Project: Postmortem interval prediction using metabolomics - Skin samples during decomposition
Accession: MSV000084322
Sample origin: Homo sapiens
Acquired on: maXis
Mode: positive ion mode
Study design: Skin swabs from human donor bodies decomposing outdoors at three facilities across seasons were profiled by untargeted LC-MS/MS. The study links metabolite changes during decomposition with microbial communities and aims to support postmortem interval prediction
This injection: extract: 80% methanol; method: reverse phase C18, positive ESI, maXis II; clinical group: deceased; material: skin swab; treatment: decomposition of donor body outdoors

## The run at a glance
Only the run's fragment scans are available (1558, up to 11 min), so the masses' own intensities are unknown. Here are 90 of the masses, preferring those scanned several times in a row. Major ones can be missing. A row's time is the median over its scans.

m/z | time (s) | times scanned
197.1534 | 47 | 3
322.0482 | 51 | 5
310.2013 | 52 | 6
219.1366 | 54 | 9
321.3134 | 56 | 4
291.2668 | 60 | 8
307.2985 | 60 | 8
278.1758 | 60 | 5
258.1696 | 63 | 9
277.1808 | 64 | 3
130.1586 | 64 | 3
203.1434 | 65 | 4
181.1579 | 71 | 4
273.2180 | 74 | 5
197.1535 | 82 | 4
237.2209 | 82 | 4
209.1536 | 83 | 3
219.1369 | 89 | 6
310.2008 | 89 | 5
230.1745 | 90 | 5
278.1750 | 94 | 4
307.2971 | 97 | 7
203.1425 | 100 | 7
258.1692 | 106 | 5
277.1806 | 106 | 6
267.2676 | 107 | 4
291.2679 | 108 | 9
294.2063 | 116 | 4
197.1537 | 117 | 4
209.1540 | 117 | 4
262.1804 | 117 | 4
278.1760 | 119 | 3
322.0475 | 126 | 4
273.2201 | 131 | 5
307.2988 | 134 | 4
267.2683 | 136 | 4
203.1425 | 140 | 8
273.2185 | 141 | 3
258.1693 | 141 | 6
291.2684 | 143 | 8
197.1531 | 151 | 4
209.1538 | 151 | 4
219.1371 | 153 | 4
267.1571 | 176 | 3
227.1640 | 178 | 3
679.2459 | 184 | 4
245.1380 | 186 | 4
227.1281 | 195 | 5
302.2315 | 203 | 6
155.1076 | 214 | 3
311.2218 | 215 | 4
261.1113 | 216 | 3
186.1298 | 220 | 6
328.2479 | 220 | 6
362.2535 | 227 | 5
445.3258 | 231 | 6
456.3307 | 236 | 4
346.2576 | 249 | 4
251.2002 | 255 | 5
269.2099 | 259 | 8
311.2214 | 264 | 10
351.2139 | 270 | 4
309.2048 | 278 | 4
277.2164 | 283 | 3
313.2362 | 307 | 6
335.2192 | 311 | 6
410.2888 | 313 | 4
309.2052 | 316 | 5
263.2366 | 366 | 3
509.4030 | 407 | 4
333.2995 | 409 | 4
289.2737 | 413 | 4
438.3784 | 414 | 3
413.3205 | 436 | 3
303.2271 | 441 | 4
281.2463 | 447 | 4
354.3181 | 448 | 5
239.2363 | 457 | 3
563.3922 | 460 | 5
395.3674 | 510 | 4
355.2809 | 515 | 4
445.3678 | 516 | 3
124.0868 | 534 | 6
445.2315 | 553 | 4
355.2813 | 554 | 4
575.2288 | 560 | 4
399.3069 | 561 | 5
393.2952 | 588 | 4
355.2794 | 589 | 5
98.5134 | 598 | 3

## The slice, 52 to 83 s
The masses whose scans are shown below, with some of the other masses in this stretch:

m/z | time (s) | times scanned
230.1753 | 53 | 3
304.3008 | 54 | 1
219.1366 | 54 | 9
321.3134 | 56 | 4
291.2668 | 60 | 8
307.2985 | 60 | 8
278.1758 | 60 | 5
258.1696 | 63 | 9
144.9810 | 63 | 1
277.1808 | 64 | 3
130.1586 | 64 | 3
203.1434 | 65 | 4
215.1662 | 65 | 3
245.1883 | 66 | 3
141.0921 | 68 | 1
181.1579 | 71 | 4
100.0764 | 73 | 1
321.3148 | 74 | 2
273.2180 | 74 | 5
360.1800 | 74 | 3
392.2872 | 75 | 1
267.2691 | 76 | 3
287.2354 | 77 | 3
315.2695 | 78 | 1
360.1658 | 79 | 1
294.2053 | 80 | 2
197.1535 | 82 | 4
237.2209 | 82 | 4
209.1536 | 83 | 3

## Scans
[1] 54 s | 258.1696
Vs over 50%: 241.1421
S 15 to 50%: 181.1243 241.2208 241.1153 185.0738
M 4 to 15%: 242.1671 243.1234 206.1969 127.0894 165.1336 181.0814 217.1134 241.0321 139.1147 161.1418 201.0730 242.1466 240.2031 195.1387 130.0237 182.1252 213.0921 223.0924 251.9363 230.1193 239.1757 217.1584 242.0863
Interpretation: Tentative composition C13H24NO4+.
Peaks:
  241.1421 C13H21O4+ (loss of NH3)
  195.1387 C12H19O2+ (loss of CH5NO2)
  181.1243 C11H17O2+ (loss of C2H7NO2)

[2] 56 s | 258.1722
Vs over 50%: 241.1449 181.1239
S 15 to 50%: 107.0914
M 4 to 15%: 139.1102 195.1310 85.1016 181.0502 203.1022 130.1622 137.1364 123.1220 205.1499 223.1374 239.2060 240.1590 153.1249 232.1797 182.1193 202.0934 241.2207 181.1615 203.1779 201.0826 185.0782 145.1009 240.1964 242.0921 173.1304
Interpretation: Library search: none. No formula scored well. Neutral losses: NH3 to 241.1449, H2O + NH3 to 223.1374. By mass alone: 85.1016 C6H13+.

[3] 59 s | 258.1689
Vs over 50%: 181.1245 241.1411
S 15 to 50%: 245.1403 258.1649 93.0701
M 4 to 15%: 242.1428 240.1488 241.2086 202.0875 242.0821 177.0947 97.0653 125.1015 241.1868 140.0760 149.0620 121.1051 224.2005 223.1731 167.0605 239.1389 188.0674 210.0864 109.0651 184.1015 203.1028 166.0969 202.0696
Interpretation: Tentative composition C13H24NO4+. Much of the strong signal is not assigned to this ion.

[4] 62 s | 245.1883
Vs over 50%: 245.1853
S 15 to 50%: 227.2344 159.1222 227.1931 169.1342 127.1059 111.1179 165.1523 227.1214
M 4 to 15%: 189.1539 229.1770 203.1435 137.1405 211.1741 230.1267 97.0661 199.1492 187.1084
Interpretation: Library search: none. No formula scored well. Neutral losses: C3H6 to 203.1435. By mass alone: 111.1179 C8H15+.

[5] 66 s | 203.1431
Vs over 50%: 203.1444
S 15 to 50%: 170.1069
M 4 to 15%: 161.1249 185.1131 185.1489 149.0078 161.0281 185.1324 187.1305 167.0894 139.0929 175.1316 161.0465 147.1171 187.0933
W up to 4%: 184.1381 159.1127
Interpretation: Tentative composition C14H19O+. The call may need more than this one scan.

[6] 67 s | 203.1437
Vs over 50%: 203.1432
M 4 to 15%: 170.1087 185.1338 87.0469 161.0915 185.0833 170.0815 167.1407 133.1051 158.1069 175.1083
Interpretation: Tentative composition C14H19O+. The call may need more than this one scan.

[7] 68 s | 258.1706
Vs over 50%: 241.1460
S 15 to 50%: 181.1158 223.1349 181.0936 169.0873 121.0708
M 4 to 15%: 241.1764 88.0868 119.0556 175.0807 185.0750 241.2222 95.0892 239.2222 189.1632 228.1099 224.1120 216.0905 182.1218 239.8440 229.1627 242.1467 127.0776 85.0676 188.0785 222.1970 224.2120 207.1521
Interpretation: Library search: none. No formula scored well. Neutral losses: NH3 to 241.1460, H2O + NH3 to 223.1349. By mass alone: 88.0868 C3H10N3+.

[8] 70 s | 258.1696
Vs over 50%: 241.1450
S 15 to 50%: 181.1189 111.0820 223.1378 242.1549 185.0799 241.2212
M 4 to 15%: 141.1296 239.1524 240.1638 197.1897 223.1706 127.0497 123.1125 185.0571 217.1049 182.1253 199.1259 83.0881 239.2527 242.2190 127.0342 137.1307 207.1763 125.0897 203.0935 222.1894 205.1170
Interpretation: Tentative composition C13H24NO4+. Much of the strong signal is not assigned to this ion.

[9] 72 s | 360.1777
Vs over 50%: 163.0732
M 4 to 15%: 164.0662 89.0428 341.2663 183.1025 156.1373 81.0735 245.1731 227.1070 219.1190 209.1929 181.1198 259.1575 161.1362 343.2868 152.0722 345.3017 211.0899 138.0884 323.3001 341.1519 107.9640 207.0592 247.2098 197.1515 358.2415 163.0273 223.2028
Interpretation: The ion is C20H26NO5+. A better scan would help confirm this. Much of the strong signal is not assigned to this ion.

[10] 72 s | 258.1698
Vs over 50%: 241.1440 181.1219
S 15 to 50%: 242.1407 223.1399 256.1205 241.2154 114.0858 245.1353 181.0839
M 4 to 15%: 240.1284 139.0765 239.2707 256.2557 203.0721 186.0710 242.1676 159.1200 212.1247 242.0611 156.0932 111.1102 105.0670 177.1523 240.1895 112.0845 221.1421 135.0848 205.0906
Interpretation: Tentative composition C13H24NO4+.

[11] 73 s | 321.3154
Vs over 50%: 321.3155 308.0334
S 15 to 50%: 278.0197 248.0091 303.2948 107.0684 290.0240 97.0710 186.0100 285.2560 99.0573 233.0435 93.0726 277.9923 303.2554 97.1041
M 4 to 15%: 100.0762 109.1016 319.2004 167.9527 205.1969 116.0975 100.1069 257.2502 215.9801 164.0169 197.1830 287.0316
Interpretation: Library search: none. No formula scored well. By mass alone: 109.1016 C8H13+.

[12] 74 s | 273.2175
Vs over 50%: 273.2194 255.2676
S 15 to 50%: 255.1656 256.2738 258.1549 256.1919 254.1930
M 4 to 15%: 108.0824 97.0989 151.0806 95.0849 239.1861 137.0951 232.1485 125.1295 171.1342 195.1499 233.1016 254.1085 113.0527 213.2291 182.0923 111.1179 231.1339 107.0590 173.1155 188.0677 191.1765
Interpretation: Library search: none. No formula scored well. Neutral losses: NH3 to 256.1919. By mass alone: 111.1179 C8H15+.

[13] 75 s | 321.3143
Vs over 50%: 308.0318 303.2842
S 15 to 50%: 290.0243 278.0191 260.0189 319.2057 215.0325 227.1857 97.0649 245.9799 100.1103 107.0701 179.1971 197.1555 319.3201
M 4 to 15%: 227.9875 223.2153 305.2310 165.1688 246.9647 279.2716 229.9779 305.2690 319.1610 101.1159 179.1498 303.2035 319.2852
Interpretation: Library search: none. No formula scored well. By mass alone: 107.0701 C4H11O3+.

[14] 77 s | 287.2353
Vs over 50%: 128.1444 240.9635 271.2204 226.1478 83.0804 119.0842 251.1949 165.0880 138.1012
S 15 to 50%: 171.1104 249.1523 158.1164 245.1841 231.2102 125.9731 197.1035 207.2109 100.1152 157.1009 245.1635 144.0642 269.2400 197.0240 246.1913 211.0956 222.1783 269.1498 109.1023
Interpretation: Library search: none. No formula scored well. By mass alone: 128.1444 C8H18N+, 109.1023 C8H13+.

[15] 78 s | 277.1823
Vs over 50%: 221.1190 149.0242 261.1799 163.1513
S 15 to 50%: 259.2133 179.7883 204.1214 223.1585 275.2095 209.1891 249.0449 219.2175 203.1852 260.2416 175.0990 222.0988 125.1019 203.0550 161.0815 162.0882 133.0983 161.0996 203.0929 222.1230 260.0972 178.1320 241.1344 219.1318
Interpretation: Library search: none. No formula scored well. Neutral losses: C4H8 to 221.1190.

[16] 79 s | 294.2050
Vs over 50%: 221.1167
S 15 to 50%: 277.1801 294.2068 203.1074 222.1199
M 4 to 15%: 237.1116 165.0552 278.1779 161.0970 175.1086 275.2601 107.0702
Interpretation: The ion is C17H28NO3+.
Peaks:
  294.2068 C17H28NO3+ precursor
  278.1779 C16H24NO3+ (loss of CH4)
  277.1801 C17H25O3+ (loss of NH3)
  221.1167 C13H17O3+ (loss of C4H11N)
  165.0552 C9H9O3+
  161.0970 C11H13O+
  107.0702 C4H11O3+

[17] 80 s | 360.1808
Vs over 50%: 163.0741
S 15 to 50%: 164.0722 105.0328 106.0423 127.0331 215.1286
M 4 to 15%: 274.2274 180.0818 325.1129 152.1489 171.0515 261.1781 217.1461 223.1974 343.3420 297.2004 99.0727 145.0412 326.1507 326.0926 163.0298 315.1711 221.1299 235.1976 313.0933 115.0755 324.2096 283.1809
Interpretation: Tentative composition C20H26NO5+. A better scan would help confirm this.
Peaks:
  215.1286 C11H19O4+
  180.0818 C13H10N+
  164.0722 C9H10NO2+
  163.0741 C10H11O2+
  115.0755 C6H11O2+
  105.0328 C7H5O+

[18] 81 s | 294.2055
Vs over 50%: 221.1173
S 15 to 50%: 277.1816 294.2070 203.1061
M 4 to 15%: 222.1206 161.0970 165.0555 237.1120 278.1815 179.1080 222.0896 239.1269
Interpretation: The ion is C17H28NO3+.
Peaks:
  294.2070 C17H28NO3+ precursor
  277.1816 C17H25O3+ (loss of NH3)
  221.1173 C13H17O3+ (loss of C4H11N)
  179.1080 C11H15O2+
  165.0555 C9H9O3+
  161.0970 C11H13O+

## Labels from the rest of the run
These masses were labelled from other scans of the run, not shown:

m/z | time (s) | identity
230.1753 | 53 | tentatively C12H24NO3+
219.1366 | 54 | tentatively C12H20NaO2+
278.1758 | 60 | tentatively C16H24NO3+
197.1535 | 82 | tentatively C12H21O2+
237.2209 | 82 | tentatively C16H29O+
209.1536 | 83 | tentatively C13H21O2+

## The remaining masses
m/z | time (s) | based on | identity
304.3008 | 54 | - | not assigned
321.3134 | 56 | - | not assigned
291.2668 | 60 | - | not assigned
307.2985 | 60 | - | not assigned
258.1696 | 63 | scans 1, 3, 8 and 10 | tentatively C13H24NO4+
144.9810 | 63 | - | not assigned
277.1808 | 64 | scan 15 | not assigned
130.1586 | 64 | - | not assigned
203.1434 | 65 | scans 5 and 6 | tentatively C14H19O+
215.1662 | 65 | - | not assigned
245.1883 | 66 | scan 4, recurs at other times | not assigned (perhaps background, or a peak's tail)
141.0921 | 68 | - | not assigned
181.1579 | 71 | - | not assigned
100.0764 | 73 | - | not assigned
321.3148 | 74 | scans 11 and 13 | not assigned
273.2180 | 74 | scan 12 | not assigned
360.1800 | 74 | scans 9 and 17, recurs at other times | probably C20H26NO5+ (the spectrum may be mixed) (perhaps background, or a peak's tail)
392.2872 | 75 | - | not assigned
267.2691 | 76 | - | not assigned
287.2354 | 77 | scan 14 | not assigned
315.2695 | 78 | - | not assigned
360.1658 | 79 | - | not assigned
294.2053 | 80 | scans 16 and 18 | C17H28NO3+